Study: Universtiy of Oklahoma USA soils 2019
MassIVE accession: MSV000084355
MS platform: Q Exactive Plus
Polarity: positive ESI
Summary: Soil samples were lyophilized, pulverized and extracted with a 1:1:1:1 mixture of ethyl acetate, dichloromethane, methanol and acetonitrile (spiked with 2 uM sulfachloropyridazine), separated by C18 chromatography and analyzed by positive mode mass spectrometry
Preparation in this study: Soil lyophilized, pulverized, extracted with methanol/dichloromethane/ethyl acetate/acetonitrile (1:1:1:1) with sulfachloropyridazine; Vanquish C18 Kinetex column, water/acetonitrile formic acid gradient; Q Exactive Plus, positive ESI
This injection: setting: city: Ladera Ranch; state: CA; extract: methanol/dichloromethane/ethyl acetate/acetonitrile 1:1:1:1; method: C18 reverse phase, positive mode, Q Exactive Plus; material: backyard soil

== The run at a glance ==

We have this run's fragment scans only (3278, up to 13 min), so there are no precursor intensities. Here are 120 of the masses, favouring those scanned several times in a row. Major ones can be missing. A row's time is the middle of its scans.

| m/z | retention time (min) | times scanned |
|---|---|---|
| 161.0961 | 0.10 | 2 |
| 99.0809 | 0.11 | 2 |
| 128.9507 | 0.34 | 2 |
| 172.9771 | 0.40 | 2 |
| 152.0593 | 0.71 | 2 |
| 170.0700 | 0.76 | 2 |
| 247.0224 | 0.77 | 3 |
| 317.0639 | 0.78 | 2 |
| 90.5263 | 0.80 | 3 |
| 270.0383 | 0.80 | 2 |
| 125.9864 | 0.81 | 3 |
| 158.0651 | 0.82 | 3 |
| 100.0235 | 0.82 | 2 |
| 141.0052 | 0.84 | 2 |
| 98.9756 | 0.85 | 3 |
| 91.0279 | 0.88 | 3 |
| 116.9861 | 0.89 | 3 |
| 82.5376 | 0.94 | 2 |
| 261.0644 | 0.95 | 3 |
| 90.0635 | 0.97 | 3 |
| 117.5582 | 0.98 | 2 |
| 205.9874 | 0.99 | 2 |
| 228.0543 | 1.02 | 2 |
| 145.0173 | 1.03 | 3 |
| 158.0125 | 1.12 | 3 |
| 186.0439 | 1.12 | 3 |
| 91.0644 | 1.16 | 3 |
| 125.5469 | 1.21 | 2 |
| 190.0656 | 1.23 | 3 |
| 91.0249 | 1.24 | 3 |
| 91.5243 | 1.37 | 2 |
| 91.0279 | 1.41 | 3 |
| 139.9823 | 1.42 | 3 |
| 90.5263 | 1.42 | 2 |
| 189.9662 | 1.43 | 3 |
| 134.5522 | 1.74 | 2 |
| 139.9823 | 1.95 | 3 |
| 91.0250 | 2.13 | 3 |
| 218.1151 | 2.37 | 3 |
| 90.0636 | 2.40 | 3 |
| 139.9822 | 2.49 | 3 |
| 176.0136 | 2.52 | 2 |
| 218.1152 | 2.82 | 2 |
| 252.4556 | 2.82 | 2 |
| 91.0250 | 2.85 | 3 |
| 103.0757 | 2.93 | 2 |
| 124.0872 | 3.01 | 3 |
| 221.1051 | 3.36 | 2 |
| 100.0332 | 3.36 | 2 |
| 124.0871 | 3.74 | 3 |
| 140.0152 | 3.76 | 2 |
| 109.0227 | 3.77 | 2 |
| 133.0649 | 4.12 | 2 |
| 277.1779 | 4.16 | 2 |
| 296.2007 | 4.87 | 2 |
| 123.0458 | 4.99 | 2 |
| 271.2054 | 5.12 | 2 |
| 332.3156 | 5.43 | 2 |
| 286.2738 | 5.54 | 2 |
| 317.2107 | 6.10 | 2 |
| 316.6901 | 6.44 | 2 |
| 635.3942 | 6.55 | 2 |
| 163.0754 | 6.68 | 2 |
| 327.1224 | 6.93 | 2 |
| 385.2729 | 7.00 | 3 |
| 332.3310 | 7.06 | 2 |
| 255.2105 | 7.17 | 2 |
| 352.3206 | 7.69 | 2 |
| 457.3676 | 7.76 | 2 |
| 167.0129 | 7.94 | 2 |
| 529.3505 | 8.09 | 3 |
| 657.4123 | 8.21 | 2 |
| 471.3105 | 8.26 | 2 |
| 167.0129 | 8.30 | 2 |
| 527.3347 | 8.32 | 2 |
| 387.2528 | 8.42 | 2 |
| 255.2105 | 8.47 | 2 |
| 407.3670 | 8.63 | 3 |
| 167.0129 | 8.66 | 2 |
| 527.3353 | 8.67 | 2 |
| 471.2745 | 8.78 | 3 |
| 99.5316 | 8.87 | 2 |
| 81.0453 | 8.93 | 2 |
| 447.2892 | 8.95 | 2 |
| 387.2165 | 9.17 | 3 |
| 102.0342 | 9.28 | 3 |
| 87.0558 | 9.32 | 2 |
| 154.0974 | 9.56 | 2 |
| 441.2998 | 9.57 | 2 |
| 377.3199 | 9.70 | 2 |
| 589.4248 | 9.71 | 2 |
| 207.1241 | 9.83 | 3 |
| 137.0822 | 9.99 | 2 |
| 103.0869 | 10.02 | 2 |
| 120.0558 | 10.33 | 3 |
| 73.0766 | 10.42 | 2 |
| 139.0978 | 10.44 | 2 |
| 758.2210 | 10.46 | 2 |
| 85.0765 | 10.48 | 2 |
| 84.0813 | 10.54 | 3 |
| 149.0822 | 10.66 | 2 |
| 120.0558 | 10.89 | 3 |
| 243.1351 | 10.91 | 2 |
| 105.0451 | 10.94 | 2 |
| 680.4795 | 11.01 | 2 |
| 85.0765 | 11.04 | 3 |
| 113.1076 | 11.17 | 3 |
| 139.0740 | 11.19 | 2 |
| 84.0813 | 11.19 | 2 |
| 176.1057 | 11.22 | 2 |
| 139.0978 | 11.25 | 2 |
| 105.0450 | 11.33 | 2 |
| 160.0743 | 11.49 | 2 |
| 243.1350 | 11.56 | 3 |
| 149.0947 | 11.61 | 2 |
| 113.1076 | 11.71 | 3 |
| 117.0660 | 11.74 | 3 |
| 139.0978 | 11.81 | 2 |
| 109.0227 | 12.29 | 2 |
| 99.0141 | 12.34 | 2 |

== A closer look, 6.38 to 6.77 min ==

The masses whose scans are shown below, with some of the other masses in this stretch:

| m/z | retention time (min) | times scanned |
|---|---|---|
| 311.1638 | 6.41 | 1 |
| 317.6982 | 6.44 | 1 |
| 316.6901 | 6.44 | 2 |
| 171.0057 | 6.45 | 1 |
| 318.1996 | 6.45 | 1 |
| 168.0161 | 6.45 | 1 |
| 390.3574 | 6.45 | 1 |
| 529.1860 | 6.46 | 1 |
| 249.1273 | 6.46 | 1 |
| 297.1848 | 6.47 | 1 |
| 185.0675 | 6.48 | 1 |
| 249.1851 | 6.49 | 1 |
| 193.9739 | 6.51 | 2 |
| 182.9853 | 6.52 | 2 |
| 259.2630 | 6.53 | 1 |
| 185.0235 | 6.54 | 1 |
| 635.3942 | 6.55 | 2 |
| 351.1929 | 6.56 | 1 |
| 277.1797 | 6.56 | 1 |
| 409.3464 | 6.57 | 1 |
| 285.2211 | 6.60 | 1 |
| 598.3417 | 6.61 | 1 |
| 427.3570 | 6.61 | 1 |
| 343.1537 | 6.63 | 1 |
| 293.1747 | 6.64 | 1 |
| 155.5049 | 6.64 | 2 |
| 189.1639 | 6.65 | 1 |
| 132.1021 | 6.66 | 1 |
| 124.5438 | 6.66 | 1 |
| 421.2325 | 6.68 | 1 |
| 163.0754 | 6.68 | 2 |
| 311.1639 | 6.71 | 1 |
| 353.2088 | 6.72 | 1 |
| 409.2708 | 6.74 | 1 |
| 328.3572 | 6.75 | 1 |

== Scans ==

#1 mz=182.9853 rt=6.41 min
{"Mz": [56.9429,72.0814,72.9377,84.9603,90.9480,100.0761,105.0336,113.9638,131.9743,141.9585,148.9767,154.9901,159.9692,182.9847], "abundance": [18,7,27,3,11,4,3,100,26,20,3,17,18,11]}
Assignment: Likely inorganic or metal-containing ion.

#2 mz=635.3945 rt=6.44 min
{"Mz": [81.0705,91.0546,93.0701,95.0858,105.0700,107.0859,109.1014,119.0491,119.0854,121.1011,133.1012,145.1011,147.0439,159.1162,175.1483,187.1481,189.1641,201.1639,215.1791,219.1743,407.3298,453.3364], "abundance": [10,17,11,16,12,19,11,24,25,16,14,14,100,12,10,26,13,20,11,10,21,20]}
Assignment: Likely formula C39H54O7 ([M+H]+, ion C39H55O7+). Class: Prenol lipids.
Peak assignments: 453.3364: C30H45O3+; 407.3298: C29H43O+; 219.1743: C15H23O+; 215.1791: C16H23+; 201.1639: C15H21+; 189.1641: C14H21+; 187.1481: C14H19+; 175.1483: C13H19+; 159.1162: C12H15+; 147.0439: C9H7O2+; 145.1011: C11H13+; 133.1012: C10H13+; 121.1011: C9H13+; 119.0854: C9H11+; 119.0491: C8H7O+; 109.1014: C8H13+; 107.0859: C8H11+; 105.0700: C8H9+; 95.0858: C7H11+; 93.0701: C7H9+; 91.0546: C7H7+; 81.0705: C6H9+
Ranked candidates for C39H54O7 [M+H]+: 3-O-trans-p-coumaroyltormentic acid, CC1CCC2(C(=O)O)CCC3(C)C(=CCC4C5(C)CC(O)C(OC(=O)C=Cc6ccc(O)cc6)C(C)(C)C5CCC43C)C2C1(C)O 0.17; 3-O-Coumaroylarjunolic acid, CC1(C)CCC2(C(=O)O)CCC3(C)C(=CCC4C5(C)CC(O)C(OC(=O)C=Cc6ccc(O)cc6)C(C)(CO)C5CCC43C)C2C1 0.04; CC1(C)CCC2(C(=O)O)CCC3(C)C(=CCC4C5(C)CC(O)C(O)C(C)(COC(=O)C=Cc6ccc(O)cc6)C5CCC43C)C2C1 0.04; 3-O-Coumaroylasiatic acid, CC1CCC2(C(=O)O)CCC3(C)C(=CCC4C5(C)CC(O)C(OC(=O)C=Cc6ccc(O)cc6)C(C)(CO)C5CCC43C)C2C1C 0.03; something else 0.72

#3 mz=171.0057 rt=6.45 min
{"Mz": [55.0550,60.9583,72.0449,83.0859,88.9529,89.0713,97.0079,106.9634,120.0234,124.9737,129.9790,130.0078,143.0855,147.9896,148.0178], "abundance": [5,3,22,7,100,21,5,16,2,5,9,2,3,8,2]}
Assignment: Unknown.

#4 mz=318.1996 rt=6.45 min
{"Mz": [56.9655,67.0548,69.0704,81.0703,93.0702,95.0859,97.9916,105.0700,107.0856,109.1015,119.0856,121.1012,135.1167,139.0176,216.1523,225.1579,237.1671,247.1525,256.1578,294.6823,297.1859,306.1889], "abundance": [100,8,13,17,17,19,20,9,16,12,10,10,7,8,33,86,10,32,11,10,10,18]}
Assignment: Fragments with one fitting formula: 135.1167 C10H15+, 121.1012 C9H13+, 119.0856 C9H11+, 109.1015 C8H13+, 107.0856 C8H11+, 105.0700 C8H9+, 95.0859 C7H11+, 93.0702 C7H9+, 81.0703 C6H9+, 69.0704 C5H9+, 67.0548 C5H7+.

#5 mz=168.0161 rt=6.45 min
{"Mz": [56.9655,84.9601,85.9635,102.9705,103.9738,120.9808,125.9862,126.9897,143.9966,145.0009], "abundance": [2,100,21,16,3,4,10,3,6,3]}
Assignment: Likely inorganic or metal-containing ion.

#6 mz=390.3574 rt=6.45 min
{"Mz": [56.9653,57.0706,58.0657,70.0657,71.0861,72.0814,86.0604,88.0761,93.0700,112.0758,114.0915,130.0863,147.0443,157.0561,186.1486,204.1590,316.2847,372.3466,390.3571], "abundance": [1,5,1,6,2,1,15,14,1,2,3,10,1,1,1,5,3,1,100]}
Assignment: The ion is C22H48NO4+.
Peak assignments: 390.3571: precursor; 372.3466: C22H46NO3+ (loss of H2O); 316.2847: C18H38NO3+ (loss of C4H10O); 204.1590: C10H22NO3+; 186.1486: C10H20NO2+; 130.0863: C6H12NO2+; 114.0915: C6H12NO+; 112.0758: C6H10NO+; 93.0700: C7H9+; 88.0761: C4H10NO+; 86.0604: C4H8NO+; 72.0814: C4H10N+; 71.0861: C5H11+; 70.0657: C4H8N+; 58.0657: C3H8N+; 57.0706: C4H9+

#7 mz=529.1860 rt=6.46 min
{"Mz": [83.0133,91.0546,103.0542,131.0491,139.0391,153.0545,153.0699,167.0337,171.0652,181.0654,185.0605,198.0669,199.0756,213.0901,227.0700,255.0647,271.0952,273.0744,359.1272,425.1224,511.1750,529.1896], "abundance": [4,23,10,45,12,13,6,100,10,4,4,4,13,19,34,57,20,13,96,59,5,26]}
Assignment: Likely formula C31H28O8 ([M+H]+, ion C31H29O8+).
Peak assignments: 529.1896: precursor; 511.1750: C31H27O7+ (loss of H2O); 425.1224: C23H21O8+; 359.1272: C23H19O4+; 255.0647: C15H11O4+; 227.0700: C14H11O3+; 199.0756: C13H11O2+; 181.0654: C13H9O+; 171.0652: C8H11O4+; 167.0337: C8H7O4+; 153.0699: C12H9+; 153.0545: C8H9O3+; 139.0391: C7H7O3+; 131.0491: C9H7O+; 103.0542: C8H7+; 91.0546: C7H7+; 83.0133: C4H3O2+

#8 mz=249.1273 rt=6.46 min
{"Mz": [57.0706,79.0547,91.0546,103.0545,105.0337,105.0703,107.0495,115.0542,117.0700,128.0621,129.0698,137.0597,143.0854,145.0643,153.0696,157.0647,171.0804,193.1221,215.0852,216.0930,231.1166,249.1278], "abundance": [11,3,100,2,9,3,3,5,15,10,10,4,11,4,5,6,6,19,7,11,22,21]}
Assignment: The ion is C18H17O+.
Peak assignments: 249.1278: precursor; 231.1166: C18H15+ (loss of H2O); 216.0930: C17H12+•; 215.0852: C17H11+; 171.0804: C12H11O+ (loss of C6H6); 157.0647: C11H9O+ (loss of C7H8); 153.0696: C12H9+ (loss of C6H8O); 143.0854: C11H11+; 129.0698: C10H9+; 128.0621: C10H8+•; 117.0700: C9H9+; 115.0542: C9H7+; 105.0337: C7H5O+; 91.0546: C7H7+; 57.0706: C4H9+

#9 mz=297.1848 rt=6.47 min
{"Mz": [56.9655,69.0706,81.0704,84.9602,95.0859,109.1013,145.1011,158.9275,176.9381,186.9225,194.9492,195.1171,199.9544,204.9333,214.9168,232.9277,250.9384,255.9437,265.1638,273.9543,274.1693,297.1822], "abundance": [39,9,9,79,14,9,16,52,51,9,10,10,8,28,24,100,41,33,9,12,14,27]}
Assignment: Best ion formula, uncertain: C20H25O2+. This ion alone may not settle the call. Much of the strong signal is not assigned to this ion.

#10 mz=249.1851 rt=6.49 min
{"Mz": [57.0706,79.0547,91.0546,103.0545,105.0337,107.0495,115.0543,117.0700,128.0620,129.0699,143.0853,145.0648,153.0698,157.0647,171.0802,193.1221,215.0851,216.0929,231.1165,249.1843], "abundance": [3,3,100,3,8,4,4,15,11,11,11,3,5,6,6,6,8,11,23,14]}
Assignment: Likely formula C16H24O2 ([M+H]+, ion C16H25O2+).
Peak assignments: 249.1843: precursor; 193.1221: C12H17O2+ (loss of C4H8); 129.0699: C10H9+; 128.0620: C10H8+•; 117.0700: C9H9+; 115.0543: C9H7+; 105.0337: C7H5O+; 91.0546: C7H7+

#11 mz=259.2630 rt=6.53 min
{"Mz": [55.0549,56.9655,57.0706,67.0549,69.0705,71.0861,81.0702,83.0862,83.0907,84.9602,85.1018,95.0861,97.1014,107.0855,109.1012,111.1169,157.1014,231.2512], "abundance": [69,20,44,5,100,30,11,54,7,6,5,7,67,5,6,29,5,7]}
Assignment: Likely formula C16H34O2 ([M+H]+, ion C16H35O2+). Class: Fatty Acyls.
Peak assignments: 111.1169: C8H15+; 109.1012: C8H13+; 97.1014: C7H13+; 95.0861: C7H11+; 85.1018: C6H13+; 83.0862: C6H11+; 81.0702: C6H9+; 71.0861: C5H11+; 69.0705: C5H9+; 67.0549: C5H7+; 57.0706: C4H9+; 55.0549: C4H7+

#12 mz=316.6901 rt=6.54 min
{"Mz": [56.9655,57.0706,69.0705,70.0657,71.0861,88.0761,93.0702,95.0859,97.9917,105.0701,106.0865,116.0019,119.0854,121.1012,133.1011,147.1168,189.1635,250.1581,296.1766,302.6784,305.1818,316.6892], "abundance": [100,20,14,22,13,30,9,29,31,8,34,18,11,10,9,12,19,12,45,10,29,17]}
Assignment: Fragments with one fitting formula: 106.0865 C4H12NO2+, 105.0701 C8H9+, 95.0859 C7H11+, 93.0702 C7H9+, 88.0761 C4H10NO+, 71.0861 C5H11+, 70.0657 C4H8N+, 69.0705 C5H9+, 57.0706 C4H9+. Possible markers: 70.0657 (proline immonium).

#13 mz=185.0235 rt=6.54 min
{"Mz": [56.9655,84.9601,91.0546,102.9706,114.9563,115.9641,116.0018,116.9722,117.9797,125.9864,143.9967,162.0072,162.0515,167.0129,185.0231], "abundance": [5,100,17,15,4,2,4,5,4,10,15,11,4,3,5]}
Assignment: Reads as calcium adduct ion (CaC5H9N2O3+). This scan alone may not settle the call.

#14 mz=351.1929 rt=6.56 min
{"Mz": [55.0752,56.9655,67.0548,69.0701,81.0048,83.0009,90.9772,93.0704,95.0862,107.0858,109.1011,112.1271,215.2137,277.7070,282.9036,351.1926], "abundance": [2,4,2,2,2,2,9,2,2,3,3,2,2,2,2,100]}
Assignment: Best ion formula, uncertain: C21H28NaO3+. This ion alone may not settle the call.

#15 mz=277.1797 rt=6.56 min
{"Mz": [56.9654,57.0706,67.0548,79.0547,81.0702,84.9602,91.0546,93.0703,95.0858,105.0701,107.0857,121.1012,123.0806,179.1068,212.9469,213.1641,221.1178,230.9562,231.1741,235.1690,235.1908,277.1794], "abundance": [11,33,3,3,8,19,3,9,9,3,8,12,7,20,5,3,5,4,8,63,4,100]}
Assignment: The ion is C17H25O3+.
Peak assignments: 277.1794: precursor; 235.1690: C15H23O2+ (loss of C2H2O); 231.1741: C16H23O+ (loss of CH2O2); 221.1178: C13H17O3+ (loss of C4H8); 213.1641: C16H21+ (loss of CH2O2 + H2O); 179.1068: C11H15O2+ (loss of C6H10O); 123.0806: C8H11O+; 121.1012: C9H13+; 107.0857: C8H11+; 105.0701: C8H9+; 95.0858: C7H11+; 93.0703: C7H9+; 91.0546: C7H7+; 81.0702: C6H9+; 79.0547: C6H7+; 67.0548: C5H7+; 57.0706: C4H9+

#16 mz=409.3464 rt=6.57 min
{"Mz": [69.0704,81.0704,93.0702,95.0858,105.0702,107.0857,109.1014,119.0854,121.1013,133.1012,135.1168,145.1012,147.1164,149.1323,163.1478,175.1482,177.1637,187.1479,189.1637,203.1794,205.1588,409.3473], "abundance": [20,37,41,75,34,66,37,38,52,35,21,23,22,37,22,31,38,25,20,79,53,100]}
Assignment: The ion is C29H45O+. Class: Prenol lipids.
Peak assignments: 409.3473: precursor; 205.1588: C14H21O+; 203.1794: C15H23+; 189.1637: C14H21+; 187.1479: C14H19+; 177.1637: C13H21+; 175.1482: C13H19+; 163.1478: C12H19+; 149.1323: C11H17+; 147.1164: C11H15+; 145.1012: C11H13+; 135.1168: C10H15+; 133.1012: C10H13+; 121.1013: C9H13+; 119.0854: C9H11+; 109.1014: C8H13+; 107.0857: C8H11+; 105.0702: C8H9+; 95.0858: C7H11+; 93.0702: C7H9+; 81.0704: C6H9+; 69.0704: C5H9+

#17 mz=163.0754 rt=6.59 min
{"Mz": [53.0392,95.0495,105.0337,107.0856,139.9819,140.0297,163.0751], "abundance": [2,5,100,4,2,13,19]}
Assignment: The ion is C10H11O2+. Possibly formed in the source.
Peak assignments: 163.0751: precursor; 105.0337: C7H5O+ (loss of C3H6O); 95.0495: C6H7O+ (loss of C4H4O)

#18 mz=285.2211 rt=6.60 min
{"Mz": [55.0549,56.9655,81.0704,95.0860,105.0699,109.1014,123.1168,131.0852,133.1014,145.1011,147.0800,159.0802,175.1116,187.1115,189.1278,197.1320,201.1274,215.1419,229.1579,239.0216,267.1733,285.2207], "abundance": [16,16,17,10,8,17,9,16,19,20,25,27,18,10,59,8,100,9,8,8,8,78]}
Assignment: The ion is C20H29O+.
Peak assignments: 285.2207: precursor; 201.1274: C14H17O+ (loss of C6H12); 197.1320: C15H17+ (loss of C5H12O); 189.1278: C13H17O+ (loss of C7H12); 187.1115: C13H15O+ (loss of C7H14); 175.1116: C12H15O+; 159.0802: C11H11O+; 147.0800: C10H11O+; 145.1011: C11H13+; 133.1014: C10H13+; 131.0852: C10H11+; 123.1168: C9H15+; 109.1014: C8H13+; 105.0699: C8H9+; 95.0860: C7H11+; 81.0704: C6H9+; 55.0549: C4H7+

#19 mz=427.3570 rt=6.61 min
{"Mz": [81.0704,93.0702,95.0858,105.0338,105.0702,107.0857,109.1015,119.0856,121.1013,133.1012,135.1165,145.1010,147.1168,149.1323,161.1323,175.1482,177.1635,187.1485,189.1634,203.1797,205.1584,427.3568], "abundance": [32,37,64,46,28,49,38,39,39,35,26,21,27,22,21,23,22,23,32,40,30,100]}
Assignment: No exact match. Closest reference: Allobetulin, CC1(C)CCC23CCC4(C)C(CCC5C6(C)CCC(O)C(C)(C)C6CCC54C)C2C1OC3 ([M+H]+ 443.3884), shifted by -16.0313 (-CH4). (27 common, 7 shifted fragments) That gives C29H46O2 ([M+H]+). The scaffold is a hypothesis.
Peak assignments: 427.3568: precursor; 205.1584: C14H21O+; 203.1797: C15H23+; 189.1634: C14H21+; 187.1485: C14H19+; 177.1635: C13H21+; 175.1482: C13H19+; 161.1323: C12H17+; 149.1323: C11H17+; 147.1168: C11H15+; 145.1010: C11H13+; 135.1165: C10H15+; 133.1012: C10H13+; 121.1013: C9H13+; 119.0856: C9H11+; 109.1015: C8H13+; 107.0857: C8H11+; 105.0702: C8H9+; 95.0858: C7H11+; 93.0702: C7H9+; 81.0704: C6H9+

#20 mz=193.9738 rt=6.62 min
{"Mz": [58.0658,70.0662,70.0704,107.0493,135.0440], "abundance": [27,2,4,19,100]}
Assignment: Unassigned.

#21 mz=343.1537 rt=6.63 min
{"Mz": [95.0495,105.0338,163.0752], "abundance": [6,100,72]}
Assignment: The ion is C20H23O5+. Class: Benzene and substituted derivatives.
Peak assignments: 163.0752: C10H11O2+; 105.0338: C7H5O+; 95.0495: C6H7O+

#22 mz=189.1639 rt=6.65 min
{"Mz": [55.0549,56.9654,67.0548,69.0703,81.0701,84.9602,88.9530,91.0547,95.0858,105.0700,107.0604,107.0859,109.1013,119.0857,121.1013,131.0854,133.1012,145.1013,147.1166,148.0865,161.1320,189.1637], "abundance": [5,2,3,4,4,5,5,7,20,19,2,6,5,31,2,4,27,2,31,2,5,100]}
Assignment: The ion is C14H21+.
Peak assignments: 189.1637: precursor; 161.1320: C12H17+ (loss of C2H4); 147.1166: C11H15+ (loss of C3H6); 145.1013: C11H13+ (loss of C3H8); 133.1012: C10H13+ (loss of C4H8); 131.0854: C10H11+ (loss of C4H10); 121.1013: C9H13+ (loss of C5H8); 119.0857: C9H11+ (loss of C5H10); 109.1013: C8H13+ (loss of C6H8); 107.0859: C8H11+ (loss of C6H10); 105.0700: C8H9+ (loss of C6H12); 95.0858: C7H11+ (loss of C7H10); 91.0547: C7H7+ (loss of C7H14); 81.0701: C6H9+; 69.0703: C5H9+; 67.0548: C5H7+; 55.0549: C4H7+

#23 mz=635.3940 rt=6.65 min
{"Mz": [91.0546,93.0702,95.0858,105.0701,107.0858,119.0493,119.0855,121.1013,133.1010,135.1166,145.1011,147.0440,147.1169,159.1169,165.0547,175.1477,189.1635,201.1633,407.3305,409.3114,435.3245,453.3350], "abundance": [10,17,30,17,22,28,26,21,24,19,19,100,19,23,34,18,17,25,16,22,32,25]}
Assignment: Likely formula C39H54O7 ([M+H]+, ion C39H55O7+).
Peak assignments: 409.3114: C28H41O2+; 407.3305: C29H43O+; 201.1633: C15H21+; 189.1635: C14H21+; 175.1477: C13H19+; 165.0547: C9H9O3+; 159.1169: C12H15+; 147.1169: C11H15+; 147.0440: C9H7O2+; 145.1011: C11H13+; 135.1166: C10H15+; 133.1010: C10H13+; 121.1013: C9H13+; 119.0855: C9H11+; 119.0493: C8H7O+; 107.0858: C8H11+; 105.0701: C8H9+; 95.0858: C7H11+; 93.0702: C7H9+; 91.0546: C7H7+

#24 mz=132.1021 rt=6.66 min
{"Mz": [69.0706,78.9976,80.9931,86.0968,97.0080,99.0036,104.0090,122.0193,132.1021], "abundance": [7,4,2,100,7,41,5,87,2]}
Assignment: Likely formula C6H13NO2 ([M+H]+, ion C6H14NO2+). Much of the strong signal is not assigned to this ion.

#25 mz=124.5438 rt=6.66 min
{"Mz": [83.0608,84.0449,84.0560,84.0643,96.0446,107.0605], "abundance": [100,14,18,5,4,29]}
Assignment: No annotation.

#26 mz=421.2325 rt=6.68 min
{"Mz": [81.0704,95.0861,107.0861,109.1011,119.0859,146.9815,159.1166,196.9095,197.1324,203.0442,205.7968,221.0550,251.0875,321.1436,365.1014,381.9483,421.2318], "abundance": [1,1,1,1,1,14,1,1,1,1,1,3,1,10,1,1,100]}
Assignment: Likely formula C18H39O7P ([M+Na]+, ion C18H39NaO7P+). Class: Organic phosphoric acids and derivatives.
Peak assignments: 421.2318: precursor; 321.1436: C12H27NaO6P+; 221.0550: C6H15NaO5P+; 203.0442: C6H13NaO4P+; 197.1324: C15H17+; 159.1166: C12H15+; 146.9815: C2H5NaO4P+; 119.0859: C9H11+; 109.1011: C8H13+; 107.0861: C8H11+; 95.0861: C7H11+; 81.0704: C6H9+
Ranked candidates for C18H39O7P [M+Na]+: Tri(butoxyethyl)phosphate, CCCCOCCOP(=O)(OCCOCCCC)OCCOCCCC 0.17; something else 0.83

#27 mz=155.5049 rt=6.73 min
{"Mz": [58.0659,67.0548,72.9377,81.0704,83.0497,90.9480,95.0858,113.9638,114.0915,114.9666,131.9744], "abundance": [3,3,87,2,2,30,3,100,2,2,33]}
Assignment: Likely inorganic or metal-containing ion.

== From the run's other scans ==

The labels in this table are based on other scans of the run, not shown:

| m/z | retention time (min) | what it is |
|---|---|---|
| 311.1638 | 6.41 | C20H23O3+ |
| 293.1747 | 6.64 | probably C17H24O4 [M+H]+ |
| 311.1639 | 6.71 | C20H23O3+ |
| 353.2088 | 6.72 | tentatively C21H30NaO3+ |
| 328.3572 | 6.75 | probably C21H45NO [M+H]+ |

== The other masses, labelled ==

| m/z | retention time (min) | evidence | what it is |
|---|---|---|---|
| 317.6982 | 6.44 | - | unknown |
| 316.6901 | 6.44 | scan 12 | unknown |
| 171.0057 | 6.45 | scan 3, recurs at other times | unknown (perhaps background, or a peak's tail) |
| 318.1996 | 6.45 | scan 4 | unknown |
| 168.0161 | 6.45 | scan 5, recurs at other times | probably an inorganic or metal-containing ion (perhaps background, or a peak's tail) |
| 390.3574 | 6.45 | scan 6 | C22H48NO4+ |
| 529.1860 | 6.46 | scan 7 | probably C31H28O8 [M+H]+ |
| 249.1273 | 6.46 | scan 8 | C18H17O+ |
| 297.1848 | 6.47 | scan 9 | tentatively C20H25O2+ (the spectrum may be mixed) |
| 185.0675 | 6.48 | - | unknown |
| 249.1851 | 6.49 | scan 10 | probably C16H24O2 [M+H]+ |
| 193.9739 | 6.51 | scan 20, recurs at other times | unknown (perhaps background, or a peak's tail) |
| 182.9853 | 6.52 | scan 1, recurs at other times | probably an inorganic or metal-containing ion (perhaps background, or a peak's tail) |
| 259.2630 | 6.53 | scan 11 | probably C16H34O2 [M+H]+ |
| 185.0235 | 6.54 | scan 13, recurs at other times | probably a calcium adduct ion (perhaps background, or a peak's tail) |
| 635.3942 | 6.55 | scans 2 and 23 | probably C39H54O7 [M+H]+ |
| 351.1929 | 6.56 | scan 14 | tentatively C21H28NaO3+ |
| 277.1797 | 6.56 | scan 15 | C17H25O3+ |
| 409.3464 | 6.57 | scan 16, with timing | probably [M+H-H2O]+ of the molecule that gives 427.3570 (C29H46O2) |
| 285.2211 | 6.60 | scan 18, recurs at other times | C20H29O+ (perhaps background, or a peak's tail) |
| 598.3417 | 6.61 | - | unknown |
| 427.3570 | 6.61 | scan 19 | probably C29H46O2 [M+H]+ |
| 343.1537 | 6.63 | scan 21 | C20H23O5+ |
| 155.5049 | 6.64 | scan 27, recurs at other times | probably an inorganic or metal-containing ion (perhaps background, or a peak's tail) |
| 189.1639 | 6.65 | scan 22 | C14H21+ |
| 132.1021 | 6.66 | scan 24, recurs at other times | probably C6H13NO2 [M+H]+ (the spectrum may be mixed) (perhaps background, or a peak's tail) |
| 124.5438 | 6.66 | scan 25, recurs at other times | unknown (perhaps background, or a peak's tail) |
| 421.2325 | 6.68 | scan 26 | probably C18H39O7P [M+Na]+ |
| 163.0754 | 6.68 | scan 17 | C10H11O2+ |
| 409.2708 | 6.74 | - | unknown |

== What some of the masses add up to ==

- At 6.61 min, 2 masses probably come from one molecule, C29H46O2: 427.3570 [M+H]+ and 409.3464 [M+H-H2O]+.